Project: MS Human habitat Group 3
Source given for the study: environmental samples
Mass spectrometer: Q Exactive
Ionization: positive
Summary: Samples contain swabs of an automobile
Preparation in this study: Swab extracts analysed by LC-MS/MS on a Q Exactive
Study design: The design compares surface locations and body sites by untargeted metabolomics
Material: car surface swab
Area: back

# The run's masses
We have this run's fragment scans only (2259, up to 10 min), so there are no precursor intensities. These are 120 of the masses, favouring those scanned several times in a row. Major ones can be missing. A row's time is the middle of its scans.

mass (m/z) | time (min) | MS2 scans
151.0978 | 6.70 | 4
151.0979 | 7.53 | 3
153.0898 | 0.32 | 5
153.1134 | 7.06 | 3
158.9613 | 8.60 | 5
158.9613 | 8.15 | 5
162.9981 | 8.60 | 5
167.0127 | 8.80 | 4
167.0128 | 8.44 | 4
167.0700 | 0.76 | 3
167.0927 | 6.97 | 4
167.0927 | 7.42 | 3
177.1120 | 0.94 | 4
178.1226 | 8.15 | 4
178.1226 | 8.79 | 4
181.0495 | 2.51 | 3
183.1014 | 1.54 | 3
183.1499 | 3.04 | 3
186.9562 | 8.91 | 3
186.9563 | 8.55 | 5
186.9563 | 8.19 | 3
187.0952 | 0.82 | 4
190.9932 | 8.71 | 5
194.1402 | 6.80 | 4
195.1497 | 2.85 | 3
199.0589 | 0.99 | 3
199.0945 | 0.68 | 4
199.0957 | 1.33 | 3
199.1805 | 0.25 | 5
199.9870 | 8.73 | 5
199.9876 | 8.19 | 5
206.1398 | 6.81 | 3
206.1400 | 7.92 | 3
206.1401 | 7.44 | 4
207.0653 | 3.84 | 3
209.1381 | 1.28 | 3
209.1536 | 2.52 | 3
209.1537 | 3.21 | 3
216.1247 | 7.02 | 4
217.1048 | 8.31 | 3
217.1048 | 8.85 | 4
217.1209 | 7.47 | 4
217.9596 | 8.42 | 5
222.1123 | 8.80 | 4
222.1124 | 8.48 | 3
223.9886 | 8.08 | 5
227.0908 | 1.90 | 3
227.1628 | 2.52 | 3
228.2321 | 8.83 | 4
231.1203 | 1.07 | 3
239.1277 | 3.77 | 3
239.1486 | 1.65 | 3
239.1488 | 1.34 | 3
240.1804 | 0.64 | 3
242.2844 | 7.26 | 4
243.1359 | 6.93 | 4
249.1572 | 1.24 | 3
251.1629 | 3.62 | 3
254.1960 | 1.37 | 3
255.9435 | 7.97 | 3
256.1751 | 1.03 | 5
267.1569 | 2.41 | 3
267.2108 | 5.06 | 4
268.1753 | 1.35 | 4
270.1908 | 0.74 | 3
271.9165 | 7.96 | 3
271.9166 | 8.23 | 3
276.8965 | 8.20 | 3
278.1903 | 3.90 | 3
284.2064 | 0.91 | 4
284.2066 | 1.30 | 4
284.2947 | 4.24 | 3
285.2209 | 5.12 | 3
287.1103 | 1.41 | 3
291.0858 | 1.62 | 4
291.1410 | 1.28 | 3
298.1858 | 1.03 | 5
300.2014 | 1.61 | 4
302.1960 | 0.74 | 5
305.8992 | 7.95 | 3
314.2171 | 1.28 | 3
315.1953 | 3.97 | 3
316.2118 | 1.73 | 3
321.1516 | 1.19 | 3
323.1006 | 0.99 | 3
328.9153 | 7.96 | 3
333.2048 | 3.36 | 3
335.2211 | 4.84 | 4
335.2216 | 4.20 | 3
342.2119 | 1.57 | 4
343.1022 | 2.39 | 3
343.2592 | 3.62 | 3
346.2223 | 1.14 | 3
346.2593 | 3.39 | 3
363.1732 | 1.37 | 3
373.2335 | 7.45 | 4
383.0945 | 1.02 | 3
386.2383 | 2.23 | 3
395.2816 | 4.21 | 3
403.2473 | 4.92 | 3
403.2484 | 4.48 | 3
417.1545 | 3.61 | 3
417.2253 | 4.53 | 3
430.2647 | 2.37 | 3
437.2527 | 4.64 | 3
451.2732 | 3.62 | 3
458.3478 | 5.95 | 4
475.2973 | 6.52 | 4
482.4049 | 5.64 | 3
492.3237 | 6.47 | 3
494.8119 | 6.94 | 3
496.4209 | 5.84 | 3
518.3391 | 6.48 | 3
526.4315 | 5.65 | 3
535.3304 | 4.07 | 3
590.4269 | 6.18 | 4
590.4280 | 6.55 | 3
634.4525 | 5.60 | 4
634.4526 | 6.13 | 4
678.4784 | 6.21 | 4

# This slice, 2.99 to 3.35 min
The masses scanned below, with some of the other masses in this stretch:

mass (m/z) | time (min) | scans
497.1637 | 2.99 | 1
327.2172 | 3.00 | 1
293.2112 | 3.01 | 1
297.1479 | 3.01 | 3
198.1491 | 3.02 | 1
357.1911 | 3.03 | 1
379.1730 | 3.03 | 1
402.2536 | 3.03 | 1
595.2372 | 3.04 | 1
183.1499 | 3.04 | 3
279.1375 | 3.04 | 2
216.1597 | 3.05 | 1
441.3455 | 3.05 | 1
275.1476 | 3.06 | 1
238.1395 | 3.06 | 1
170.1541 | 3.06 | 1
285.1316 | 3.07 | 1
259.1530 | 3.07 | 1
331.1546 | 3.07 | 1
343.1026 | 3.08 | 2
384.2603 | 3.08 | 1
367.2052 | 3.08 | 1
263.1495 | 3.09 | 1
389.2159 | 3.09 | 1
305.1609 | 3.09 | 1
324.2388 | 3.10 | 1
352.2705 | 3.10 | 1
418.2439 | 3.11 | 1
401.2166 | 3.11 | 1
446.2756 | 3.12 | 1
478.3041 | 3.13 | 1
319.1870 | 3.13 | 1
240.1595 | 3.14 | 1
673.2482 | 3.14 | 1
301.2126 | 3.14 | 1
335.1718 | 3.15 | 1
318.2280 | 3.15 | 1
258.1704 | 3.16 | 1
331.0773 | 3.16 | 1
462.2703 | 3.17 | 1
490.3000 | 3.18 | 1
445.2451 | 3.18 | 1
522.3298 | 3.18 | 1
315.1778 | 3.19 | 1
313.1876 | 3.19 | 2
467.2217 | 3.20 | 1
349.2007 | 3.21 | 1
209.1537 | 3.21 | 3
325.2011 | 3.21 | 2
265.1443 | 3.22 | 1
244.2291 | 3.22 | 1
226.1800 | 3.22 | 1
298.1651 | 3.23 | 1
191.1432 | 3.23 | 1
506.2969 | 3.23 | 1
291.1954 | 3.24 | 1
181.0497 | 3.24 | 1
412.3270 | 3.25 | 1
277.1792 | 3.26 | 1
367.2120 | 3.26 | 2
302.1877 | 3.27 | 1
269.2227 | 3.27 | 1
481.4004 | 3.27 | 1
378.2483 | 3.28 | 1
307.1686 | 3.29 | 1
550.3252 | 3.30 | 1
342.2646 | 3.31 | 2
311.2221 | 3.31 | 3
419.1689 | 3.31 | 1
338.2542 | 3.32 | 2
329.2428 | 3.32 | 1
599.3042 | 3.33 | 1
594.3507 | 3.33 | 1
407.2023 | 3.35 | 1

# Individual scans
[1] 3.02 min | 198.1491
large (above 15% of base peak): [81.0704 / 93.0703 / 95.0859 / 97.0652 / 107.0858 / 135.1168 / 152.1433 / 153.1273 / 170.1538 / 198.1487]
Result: Composition C11H20NO2+; not identified further. Confidence 1.00.
Fragment ions:
  81.0704: C6H9+
  93.0703: C7H9+
  95.0859: C7H11+
  97.0652: C6H9O+
  107.0858: C8H11+ (C3H9NO2 lost)
  135.1168: C10H15+ (CH5NO2 lost)
  152.1433: C10H18N+ (CH2O2 lost)
  153.1273: C10H17O+ (CH3NO lost)
  170.1538: C10H20NO+ (CO lost)
  198.1487: C11H20NO2+ (precursor)

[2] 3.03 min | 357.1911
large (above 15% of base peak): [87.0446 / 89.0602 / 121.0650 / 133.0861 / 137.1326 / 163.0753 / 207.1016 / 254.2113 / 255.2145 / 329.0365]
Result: Low-mass fragments fit 137.1326 C10H17+, 89.0602 C4H9O2+, 87.0446 C4H7O2+. Formula: undetermined. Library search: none.

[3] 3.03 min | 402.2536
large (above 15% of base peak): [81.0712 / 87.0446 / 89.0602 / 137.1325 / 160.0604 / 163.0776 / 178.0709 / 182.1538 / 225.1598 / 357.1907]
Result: Low-mass fragments fit 137.1325 C10H17+, 89.0602 C4H9O2+, 87.0446 C4H7O2+. Formula: undetermined. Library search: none.

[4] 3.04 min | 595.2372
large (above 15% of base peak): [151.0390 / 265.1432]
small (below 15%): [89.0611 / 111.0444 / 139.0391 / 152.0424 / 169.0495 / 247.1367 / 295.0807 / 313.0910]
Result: Ion formula probably C29H39O13+. Confidence 0.81.
Fragment ions:
  111.0444: C6H7O2+
  139.0391: C7H7O3+
  151.0390: C8H7O3+
  169.0495: C8H9O4+
  265.1432: C15H21O4+
  295.0807: C14H15O7+
  313.0910: C14H17O8+

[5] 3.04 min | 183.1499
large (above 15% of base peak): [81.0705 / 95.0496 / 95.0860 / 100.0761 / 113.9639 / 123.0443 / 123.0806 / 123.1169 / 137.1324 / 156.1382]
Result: Ion C10H19N2O+, likely [M+H]+ of C10H18N2O; structure open. A better scan would help confirm this. Confidence 0.72.
Fragment ions:
  81.0705: C6H9+
  95.0496: C6H7O+ (C4H12N2 lost)
  95.0860: C7H11+ (C3H8N2O lost)
  100.0761: C5H10NO+ (C5H9N lost)
  123.0806: C8H11O+ (C2H8N2 lost)
  123.1169: C9H15+ (CH4N2O lost)
  156.1382: C9H18NO+ (HCN lost)

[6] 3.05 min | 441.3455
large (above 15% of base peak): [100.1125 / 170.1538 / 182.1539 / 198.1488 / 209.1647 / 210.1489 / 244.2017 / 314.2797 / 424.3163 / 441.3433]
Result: Ion C23H45N4O4+, likely [M+H]+ of C23H44N4O4; structure open. Confidence 0.97.
Fragment ions:
  100.1125: C6H14N+
  170.1538: C10H20NO+
  182.1539: C11H20NO+
  198.1488: C11H20NO2+
  209.1647: C12H21N2O+
  210.1489: C12H20NO2+
  244.2017: C12H26N3O2+
  314.2797: C17H36N3O2+
  424.3163: C23H42N3O4+ (NH3 lost)
  441.3433: C23H45N4O4+ (precursor)

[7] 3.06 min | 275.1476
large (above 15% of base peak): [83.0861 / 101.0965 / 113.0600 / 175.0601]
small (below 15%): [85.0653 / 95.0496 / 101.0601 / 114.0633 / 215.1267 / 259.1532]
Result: Low-mass fragments fit 113.0600 C6H9O2+, 101.0965 C6H13O+, 101.0601 C5H9O2+, 95.0496 C6H7O+, 85.0653 C5H9O+, 83.0861 C6H11+. Formula: undetermined. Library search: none.

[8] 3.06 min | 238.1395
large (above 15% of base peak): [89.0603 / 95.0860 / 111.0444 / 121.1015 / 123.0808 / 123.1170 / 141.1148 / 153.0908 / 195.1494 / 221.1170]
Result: Low-mass fragments fit 121.1015 C9H13+, 95.0860 C7H11+, 89.0603 C4H9O2+. Formula: undetermined. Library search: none.

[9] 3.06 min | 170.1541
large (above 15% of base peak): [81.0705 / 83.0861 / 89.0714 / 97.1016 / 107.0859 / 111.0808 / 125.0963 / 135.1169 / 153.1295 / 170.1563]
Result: Precursor loses H2O + NH3 to 135.1169, C2H7N to 125.0963, C3H9N to 111.0808. Low-mass fragments fit 111.0808 C7H11O+, 97.1016 C7H13+, 83.0861 C6H11+, 81.0705 C6H9+. Formula: undetermined. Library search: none.

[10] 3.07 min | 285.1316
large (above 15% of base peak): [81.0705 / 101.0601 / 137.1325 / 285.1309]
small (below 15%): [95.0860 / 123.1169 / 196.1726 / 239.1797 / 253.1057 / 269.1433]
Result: Precursor loses CH4O to 253.1057. Low-mass fragments fit 137.1325 C10H17+, 123.1169 C9H15+, 101.0601 C5H9O2+, 95.0860 C7H11+, 81.0705 C6H9+. Formula: undetermined. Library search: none.

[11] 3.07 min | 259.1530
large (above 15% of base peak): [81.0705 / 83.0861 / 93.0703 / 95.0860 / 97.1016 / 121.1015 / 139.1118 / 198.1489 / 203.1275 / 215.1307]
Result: Precursor loses C6H10O5 to 97.1016. Low-mass fragments fit 121.1015 C9H13+, 97.1016 C7H13+, 95.0860 C7H11+, 93.0703 C7H9+, 83.0861 C6H11+, 81.0705 C6H9+. Formula: undetermined. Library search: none.

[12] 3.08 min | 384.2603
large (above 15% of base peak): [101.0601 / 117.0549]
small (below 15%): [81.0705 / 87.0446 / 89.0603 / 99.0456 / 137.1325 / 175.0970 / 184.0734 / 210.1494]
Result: Low-mass fragments fit 137.1325 C10H17+, 117.0549 C5H9O3+, 101.0601 C5H9O2+, 89.0603 C4H9O2+, 87.0446 C4H7O2+, 81.0705 C6H9+. Formula: undetermined. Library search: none.

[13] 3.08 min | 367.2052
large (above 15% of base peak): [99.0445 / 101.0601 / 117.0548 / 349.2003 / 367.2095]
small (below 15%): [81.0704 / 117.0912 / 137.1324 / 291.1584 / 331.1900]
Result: Low-mass fragments fit 137.1324 C10H17+, 117.0548 C5H9O3+, 101.0601 C5H9O2+, 99.0445 C5H7O2+, 81.0704 C6H9+. Formula: undetermined. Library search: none.

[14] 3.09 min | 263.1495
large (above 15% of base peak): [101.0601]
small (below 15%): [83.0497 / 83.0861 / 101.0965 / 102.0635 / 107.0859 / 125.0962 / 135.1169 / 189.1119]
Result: Precursor loses C6H12O6 to 83.0861. Ranked ion formulas (unconfirmed): C12H23O6+, score 0.51; C13H19N4O2+, score 0.22. If right, neutral C12H22O6, [M+H]+. If C12H23O6+: fragment formulas: 189.1119 C9H17O4+, 135.1169 C10H15+, 125.0962 C8H13O+, 107.0859 C8H11+, 101.0965 C6H13O+, 101.0601 C5H9O2+, 83.0861 C6H11+, 83.0497 C5H7O+. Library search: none.

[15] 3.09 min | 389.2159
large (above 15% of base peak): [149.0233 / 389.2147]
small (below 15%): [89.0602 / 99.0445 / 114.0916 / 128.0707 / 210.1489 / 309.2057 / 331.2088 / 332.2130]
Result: Low-mass fragments fit 114.0916 C6H12NO+, 99.0445 C5H7O2+, 89.0602 C4H9O2+. Formula: undetermined. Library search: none.

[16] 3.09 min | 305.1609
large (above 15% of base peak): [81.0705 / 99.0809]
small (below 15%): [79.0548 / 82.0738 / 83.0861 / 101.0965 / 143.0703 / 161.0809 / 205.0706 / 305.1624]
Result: Low-mass fragments fit 99.0809 C6H11O+, 83.0861 C6H11+, 81.0705 C6H9+, 79.0548 C6H7+. Ranked ion formulas (unconfirmed): C14H25O7+, score 0.32; C15H21N4O3+, score 0.11. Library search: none.

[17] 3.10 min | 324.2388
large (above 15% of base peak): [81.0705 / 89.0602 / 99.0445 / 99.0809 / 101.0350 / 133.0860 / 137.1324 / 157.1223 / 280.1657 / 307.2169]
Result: Low-mass fragments fit 99.0809 C6H11O+, 99.0445 C5H7O2+, 89.0602 C4H9O2+, 81.0705 C6H9+. Ranked ion formulas (unconfirmed): C15H34NO6+, score 0.25. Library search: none.

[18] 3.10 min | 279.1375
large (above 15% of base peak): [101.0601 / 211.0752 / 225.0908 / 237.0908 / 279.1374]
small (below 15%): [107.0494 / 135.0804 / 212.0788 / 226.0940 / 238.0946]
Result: [M+H]+ of C19H18O2; a weak lead is Oc1ccc2cc1Oc1ccc(cc1)CCC=CC=CC2 or something close to it. Confidence 0.51.
Chance of each structure for C19H18O2 [M+H]+:
  Oc1ccc2cc1Oc1ccc(cc1)CCC=CC=CC2: 37%
  Oc1ccc2cc1-c1cc(ccc1O)CCC=CC=CC2: 3%
  something else: 60%
Fragment ions:
  101.0601: C5H9O2+
  107.0494: C7H7O+
  135.0804: C9H11O+
  211.0752: C14H11O2+ (C5H8 lost)
  225.0908: C15H13O2+ (C4H6 lost)
  237.0908: C16H13O2+ (C3H6 lost)
  279.1374: C19H19O2+ (precursor)

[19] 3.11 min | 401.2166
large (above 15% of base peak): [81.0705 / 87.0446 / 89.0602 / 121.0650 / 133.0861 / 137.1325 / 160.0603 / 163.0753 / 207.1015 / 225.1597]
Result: Ion C20H33O8+, likely [M+H]+ of C20H32O8; structure open. Confidence 0.82.
Fragment ions:
  81.0705: C6H9+
  87.0446: C4H7O2+
  89.0602: C4H9O2+
  121.0650: C8H9O+
  137.1325: C10H17+
  163.0753: C10H11O2+
  207.1015: C12H15O3+

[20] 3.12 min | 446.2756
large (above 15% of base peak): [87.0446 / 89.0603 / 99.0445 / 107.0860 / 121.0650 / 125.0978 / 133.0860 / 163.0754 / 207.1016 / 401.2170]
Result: Ion formula probably C22H40NO8+. Confidence 0.65.
Fragment ions:
  87.0446: C4H7O2+
  89.0603: C4H9O2+
  99.0445: C5H7O2+
  107.0860: C8H11+
  121.0650: C8H9O+
  163.0754: C10H11O2+
  207.1016: C12H15O3+
  401.2170: C20H33O8+ (C2H7N lost)

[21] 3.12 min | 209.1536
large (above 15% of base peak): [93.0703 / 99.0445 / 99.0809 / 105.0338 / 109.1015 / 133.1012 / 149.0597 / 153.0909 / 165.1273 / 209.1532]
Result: Ion C13H21O2+, likely [M+H]+ of C13H20O2; structure open. Confidence 0.87.
Fragment ions:
  93.0703: C7H9+
  99.0445: C5H7O2+
  99.0809: C6H11O+
  105.0338: C7H5O+
  109.1015: C8H13+
  153.0909: C9H13O2+ (C4H8 lost)
  165.1273: C11H17O+ (C2H4O lost)
  209.1532: C13H21O2+ (precursor)

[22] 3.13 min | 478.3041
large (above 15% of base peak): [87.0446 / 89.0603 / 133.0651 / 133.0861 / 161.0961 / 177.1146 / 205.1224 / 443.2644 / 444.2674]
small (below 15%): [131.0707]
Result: Low-mass fragments fit 131.0707 C6H11O3+, 89.0603 C4H9O2+, 87.0446 C4H7O2+. Formula: undetermined. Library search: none.

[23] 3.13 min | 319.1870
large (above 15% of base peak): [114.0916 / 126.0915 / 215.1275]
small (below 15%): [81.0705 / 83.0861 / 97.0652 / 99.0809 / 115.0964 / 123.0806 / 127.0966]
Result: Low-mass fragments fit 114.0916 C6H12NO+, 99.0809 C6H11O+, 97.0652 C6H9O+, 83.0861 C6H11+, 81.0705 C6H9+. Ranked ion formulas (unconfirmed): C14H27N2O6+, score 0.19. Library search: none.

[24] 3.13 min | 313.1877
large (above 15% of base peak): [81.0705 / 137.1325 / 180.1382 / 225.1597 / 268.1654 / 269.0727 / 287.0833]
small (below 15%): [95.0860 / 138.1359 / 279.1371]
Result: Precursor loses CH3NO to 268.1654. Low-mass fragments fit 137.1325 C10H17+, 95.0860 C7H11+, 81.0705 C6H9+. Formula: undetermined. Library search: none.

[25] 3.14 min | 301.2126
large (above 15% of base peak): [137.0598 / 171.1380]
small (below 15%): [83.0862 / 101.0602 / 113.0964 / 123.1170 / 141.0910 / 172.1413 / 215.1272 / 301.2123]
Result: Ion formula probably C15H29N2O4+. The call may need more than this one scan. Confidence 0.58.
Fragment ions:
  83.0862: C6H11+
  101.0602: C5H9O2+
  113.0964: C7H13O+
  123.1170: C9H15+
  137.0598: C8H9O2+
  141.0910: C8H13O2+
  171.1380: C10H19O2+
  215.1272: C11H19O4+ (C4H10N2 lost)
  301.2123: C15H29N2O4+ (precursor)

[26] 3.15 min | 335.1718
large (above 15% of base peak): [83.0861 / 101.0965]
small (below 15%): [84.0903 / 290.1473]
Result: Low-mass fragments fit 101.0965 C6H13O+, 83.0861 C6H11+. Formula: undetermined. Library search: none.

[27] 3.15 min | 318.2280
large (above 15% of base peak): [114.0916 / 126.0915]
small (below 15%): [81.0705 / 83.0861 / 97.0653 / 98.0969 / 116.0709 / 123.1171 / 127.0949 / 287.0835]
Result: Ranked ion formulas (unconfirmed): C16H32NO5+, score 0.67. If C16H32NO5+: fragment formulas: 126.0915 C7H12NO+, 123.1171 C9H15+, 116.0709 C5H10NO2+, 114.0916 C6H12NO+, 98.0969 C6H12N+, 97.0653 C6H9O+, 83.0861 C6H11+, 81.0705 C6H9+. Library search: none.

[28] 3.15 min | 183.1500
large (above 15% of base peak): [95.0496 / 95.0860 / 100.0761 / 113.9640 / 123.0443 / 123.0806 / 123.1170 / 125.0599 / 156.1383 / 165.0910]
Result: Ion C10H19N2O+, likely [M+H]+ of C10H18N2O; structure open. A better scan would help confirm this. Confidence 0.72.
Fragment ions:
  95.0496: C6H7O+ (C4H12N2 lost)
  95.0860: C7H11+ (C3H8N2O lost)
  100.0761: C5H10NO+ (C5H9N lost)
  123.0806: C8H11O+ (C2H8N2 lost)
  123.1170: C9H15+ (CH4N2O lost)
  156.1383: C9H18NO+ (HCN lost)

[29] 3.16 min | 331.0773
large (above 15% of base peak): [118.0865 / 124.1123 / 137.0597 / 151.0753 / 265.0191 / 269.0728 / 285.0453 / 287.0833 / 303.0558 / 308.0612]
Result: Low-mass fragments fit 124.1123 C8H14N+, 118.0865 C5H12NO2+. Formula: undetermined. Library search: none.

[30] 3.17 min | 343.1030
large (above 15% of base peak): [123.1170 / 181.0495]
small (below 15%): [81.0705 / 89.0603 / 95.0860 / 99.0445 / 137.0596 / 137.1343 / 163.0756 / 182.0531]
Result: Ion formula probably C15H19O9+. A better scan would help confirm this. Confidence 0.84.
Fragment ions:
  81.0705: C6H9+
  89.0603: C4H9O2+
  95.0860: C7H11+
  99.0445: C5H7O2+
  123.1170: C9H15+
  137.0596: C8H9O2+
  163.0756: C10H11O2+
  181.0495: C9H9O4+

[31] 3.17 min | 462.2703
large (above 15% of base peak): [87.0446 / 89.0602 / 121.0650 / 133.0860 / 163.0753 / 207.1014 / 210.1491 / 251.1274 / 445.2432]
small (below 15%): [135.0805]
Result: Ion C22H40NO9+, likely [M+NH4]+ of C22H36O9; structure open. Confidence 0.97.
Fragment ions:
  87.0446: C4H7O2+
  89.0602: C4H9O2+
  121.0650: C8H9O+
  135.0805: C9H11O+
  163.0753: C10H11O2+
  207.1014: C12H15O3+
  210.1491: C12H20NO2+
  251.1274: C14H19O4+
  445.2432: C22H37O9+ (NH3 lost)

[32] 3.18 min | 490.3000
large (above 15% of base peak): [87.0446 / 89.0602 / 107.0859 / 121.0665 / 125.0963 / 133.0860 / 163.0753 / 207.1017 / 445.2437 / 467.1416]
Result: Composition C24H44NO9+; not identified further. Confidence 0.91.
Fragment ions:
  87.0446: C4H7O2+
  89.0602: C4H9O2+
  107.0859: C8H11+
  125.0963: C8H13O+
  163.0753: C10H11O2+
  207.1017: C12H15O3+
  445.2437: C22H37O9+ (C2H7N lost)

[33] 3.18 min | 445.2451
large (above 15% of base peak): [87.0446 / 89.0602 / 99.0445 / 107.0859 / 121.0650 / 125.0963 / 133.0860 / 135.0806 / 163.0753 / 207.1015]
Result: Elutes with scan 31, and together they fit one molecule, C22H36O9, as [M+NH4]+ there and [M+H]+ here. Without that clue: Low-mass fragments fit 107.0859 C8H11+, 99.0445 C5H7O2+, 89.0602 C4H9O2+, 87.0446 C4H7O2+. Ranked ion formulas (unconfirmed): C23H33N4O5+, score 0.14. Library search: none.

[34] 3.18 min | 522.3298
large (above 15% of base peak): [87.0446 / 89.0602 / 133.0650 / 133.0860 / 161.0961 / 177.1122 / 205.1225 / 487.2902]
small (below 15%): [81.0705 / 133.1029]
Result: Low-mass fragments fit 89.0602 C4H9O2+, 87.0446 C4H7O2+, 81.0705 C6H9+. Ranked ion formulas (unconfirmed): C25H48NO10+, score 0.11. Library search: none.

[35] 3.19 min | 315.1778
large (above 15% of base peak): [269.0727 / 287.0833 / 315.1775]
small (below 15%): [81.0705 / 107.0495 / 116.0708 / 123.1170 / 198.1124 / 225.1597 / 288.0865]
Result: Low-mass fragments fit 123.1170 C9H15+, 116.0708 C5H10NO2+, 107.0495 C7H7O+, 81.0705 C6H9+. Formula: undetermined. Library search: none.

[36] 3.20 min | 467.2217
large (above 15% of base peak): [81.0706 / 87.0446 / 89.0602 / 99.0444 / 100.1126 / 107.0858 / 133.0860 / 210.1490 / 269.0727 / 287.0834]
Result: Ion formula probably C22H36NaO9+. This ion alone may not settle the call. Confidence 0.58.
Fragment ions:
  81.0706: C6H9+
  87.0446: C4H7O2+
  89.0602: C4H9O2+
  99.0444: C5H7O2+
  107.0858: C8H11+

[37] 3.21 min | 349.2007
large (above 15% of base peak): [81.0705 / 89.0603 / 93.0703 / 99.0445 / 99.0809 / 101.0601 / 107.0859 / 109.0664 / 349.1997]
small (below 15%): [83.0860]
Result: Composition C20H29O5+; not identified further. A better scan would help confirm this. Confidence 0.94.
Fragment ions:
  81.0705: C6H9+
  83.0860: C6H11+
  93.0703: C7H9+
  99.0445: C5H7O2+
  99.0809: C6H11O+
  101.0601: C5H9O2+
  107.0859: C8H11+
  349.1997: C20H29O5+ (precursor)

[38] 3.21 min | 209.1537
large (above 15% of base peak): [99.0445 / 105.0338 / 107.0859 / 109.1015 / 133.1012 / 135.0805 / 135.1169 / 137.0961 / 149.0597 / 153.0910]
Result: Composition C13H21O2+; not identified further. Confidence 1.00.
Fragment ions:
  99.0445: C5H7O2+
  105.0338: C7H5O+
  107.0859: C8H11+
  109.1015: C8H13+
  135.0805: C9H11O+ (C4H10O lost)
  135.1169: C10H15+ (C3H6O2 lost)
  137.0961: C9H13O+ (C4H8O lost)
  153.0910: C9H13O2+ (C4H8 lost)

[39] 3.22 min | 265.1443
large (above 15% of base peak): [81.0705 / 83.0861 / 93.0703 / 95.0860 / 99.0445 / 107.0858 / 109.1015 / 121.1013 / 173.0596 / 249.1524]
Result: Ranked ion formulas (unconfirmed): C15H21O4+, score 0.73. If C15H21O4+: assigned ions: 121.1013 C9H13+, 109.1015 C8H13+, 107.0858 C8H11+, 99.0445 C5H7O2+, 95.0860 C7H11+, 93.0703 C7H9+, 83.0861 C6H11+, 81.0705 C6H9+. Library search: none. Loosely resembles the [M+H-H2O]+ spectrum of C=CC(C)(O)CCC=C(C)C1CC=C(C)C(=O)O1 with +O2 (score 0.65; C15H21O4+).

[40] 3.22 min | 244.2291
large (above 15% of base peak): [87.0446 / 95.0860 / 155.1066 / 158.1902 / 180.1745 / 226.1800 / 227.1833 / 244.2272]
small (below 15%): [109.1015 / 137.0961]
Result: Low-mass fragments fit 87.0446 C4H7O2+. Formula: undetermined. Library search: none.

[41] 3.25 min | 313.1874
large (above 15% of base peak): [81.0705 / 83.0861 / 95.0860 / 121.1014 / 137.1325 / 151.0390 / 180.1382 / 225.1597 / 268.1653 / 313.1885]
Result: Precursor loses CH3NO to 268.1653. Low-mass fragments fit 137.1325 C10H17+, 121.1014 C9H13+, 95.0860 C7H11+, 83.0861 C6H11+, 81.0705 C6H9+. Ranked ion formulas (unconfirmed): C14H25N4O4+, score 0.22. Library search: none.

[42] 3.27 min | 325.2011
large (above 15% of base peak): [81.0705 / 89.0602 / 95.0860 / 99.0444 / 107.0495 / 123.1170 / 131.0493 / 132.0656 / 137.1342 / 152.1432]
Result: Ion formula probably C18H29O5+. A better scan would help confirm this. Confidence 0.81.
Fragment ions:
  81.0705: C6H9+
  95.0860: C7H11+
  99.0444: C5H7O2+
  107.0495: C7H7O+
  123.1170: C9H15+
  131.0493: C9H7O+

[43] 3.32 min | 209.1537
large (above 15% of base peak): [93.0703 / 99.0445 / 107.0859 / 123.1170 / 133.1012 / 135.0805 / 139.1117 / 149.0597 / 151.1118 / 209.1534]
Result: Ion C13H21O2+, likely [M+H]+ of C13H20O2; structure open. Confidence 0.84.
Chance of each structure for C13H20O2 [M+H]+:
  CC(=O)C=CC12OC1(C)CCCC2(C)C: 8%
  hydroxy-beta-ionone, CC(=O)C=CC1=C(C)CC(O)CC1(C)C: 6%
  something else: 86%
Fragment ions:
  93.0703: C7H9+
  99.0445: C5H7O2+
  107.0859: C8H11+
  123.1170: C9H15+ (C4H6O2 lost)
  135.0805: C9H11O+ (C4H10O lost)
  139.1117: C9H15O+ (C4H6O lost)
  151.1118: C10H15O+ (C3H6O lost)
  209.1534: C13H21O2+ (precursor)

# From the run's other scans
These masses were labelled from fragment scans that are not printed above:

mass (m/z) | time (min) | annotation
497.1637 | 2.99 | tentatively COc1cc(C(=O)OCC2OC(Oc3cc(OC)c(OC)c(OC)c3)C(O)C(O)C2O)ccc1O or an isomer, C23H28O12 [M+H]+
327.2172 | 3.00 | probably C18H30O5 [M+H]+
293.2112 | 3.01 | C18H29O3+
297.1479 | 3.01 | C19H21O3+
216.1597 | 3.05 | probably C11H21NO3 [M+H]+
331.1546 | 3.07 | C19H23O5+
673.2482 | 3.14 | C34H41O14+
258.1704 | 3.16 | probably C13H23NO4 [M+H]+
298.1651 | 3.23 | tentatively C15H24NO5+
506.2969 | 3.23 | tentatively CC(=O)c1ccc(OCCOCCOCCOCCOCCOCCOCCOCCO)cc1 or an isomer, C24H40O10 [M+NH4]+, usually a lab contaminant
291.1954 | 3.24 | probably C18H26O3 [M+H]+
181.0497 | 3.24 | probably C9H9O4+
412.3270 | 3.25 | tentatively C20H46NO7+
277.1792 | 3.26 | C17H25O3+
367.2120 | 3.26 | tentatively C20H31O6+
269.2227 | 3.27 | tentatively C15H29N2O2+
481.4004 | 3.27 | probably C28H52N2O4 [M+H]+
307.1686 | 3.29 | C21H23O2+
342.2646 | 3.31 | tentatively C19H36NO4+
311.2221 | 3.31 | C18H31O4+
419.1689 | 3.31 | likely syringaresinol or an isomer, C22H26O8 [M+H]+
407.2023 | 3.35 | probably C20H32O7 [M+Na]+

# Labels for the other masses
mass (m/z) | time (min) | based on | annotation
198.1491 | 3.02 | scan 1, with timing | probably [M+H-H2O]+ of the molecule that gives 216.1597 (C11H21NO3)
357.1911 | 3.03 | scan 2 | unknown
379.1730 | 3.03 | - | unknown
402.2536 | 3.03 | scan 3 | unknown
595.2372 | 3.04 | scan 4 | tentatively C29H39O13+
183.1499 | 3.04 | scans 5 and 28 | probably C10H18N2O [M+H]+
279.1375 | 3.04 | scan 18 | tentatively Oc1ccc2cc1Oc1ccc(cc1)CCC=CC=CC2 or an isomer, C19H18O2 [M+H]+
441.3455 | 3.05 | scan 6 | probably C23H44N4O4 [M+H]+
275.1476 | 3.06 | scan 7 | unknown
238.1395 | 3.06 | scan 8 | unknown
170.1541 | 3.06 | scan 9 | unknown
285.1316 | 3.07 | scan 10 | unknown
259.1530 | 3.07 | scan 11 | unknown
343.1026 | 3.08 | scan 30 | tentatively C15H19O9+
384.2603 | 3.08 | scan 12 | unknown
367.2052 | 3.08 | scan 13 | unknown
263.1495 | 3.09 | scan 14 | unknown
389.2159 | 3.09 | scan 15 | unknown
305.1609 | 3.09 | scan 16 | unknown
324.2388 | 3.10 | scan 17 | unknown
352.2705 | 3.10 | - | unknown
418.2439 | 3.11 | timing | probably [M+NH4]+ of the molecule that gives 401.2166 (C20H32O8)
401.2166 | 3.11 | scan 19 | probably C20H32O8 [M+H]+
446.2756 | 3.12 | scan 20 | tentatively C22H40NO8+
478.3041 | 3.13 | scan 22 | unknown
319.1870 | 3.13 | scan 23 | unknown
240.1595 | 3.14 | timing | probably [M+H-H2O]+ of the molecule that gives 258.1704 (C13H23NO4)
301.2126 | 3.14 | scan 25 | tentatively C15H29N2O4+
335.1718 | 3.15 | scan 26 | unknown
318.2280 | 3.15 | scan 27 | unknown
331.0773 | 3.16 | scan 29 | unknown
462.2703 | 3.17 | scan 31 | probably C22H36O9 [M+NH4]+, in a PEG-type series, so probably a contaminant
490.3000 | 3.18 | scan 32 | C24H44NO9+
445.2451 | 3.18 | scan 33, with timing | probably [M+H]+ of the molecule that gives 462.2703 (C22H36O9), in a PEG-type series, so probably a contaminant
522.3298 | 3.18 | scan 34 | unknown
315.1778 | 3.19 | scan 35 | unknown
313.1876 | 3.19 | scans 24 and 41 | unknown
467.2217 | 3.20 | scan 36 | tentatively C22H36NaO9+
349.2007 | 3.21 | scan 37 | probably C20H29O5+
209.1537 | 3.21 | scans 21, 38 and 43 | probably C13H20O2 [M+H]+
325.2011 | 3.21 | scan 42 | tentatively C18H29O5+
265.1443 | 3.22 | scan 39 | unknown
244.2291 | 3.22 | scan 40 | unknown
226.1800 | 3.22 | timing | probably [M+NH4]+ of the molecule that gives 209.1537 (C13H20O2)
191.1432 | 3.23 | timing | probably [M+H-H2O]+ of the molecule that gives 209.1537 (C13H20O2)
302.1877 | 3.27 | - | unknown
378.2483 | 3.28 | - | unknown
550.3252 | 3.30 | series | probably an ethoxylated polymer, in a series with steps of C2H4O
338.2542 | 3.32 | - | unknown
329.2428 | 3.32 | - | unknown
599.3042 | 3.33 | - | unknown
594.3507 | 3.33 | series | probably an ethoxylated polymer, in a series with steps of C2H4O

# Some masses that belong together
- At 3.05 min, 2 masses probably come from one molecule, C11H21NO3: 216.1597 [M+H]+ and 198.1491 [M+H-H2O]+.
- At 3.11 min, 2 masses probably come from one molecule, C20H32O8: 401.2166 [M+H]+ and 418.2439 [M+NH4]+.
- At 3.16 min, 2 masses probably come from one molecule, C13H23NO4: 258.1704 [M+H]+ and 240.1595 [M+H-H2O]+.
- At 3.17 min, 2 masses probably come from one molecule, C22H36O9, in a PEG-type series, so probably a contaminant: 462.2703 [M+NH4]+ and 445.2451 [M+H]+.
- At 3.21 min, 3 masses probably come from one molecule, C13H20O2: 209.1537 [M+H]+, 226.1800 [M+NH4]+ and 191.1432 [M+H-H2O]+.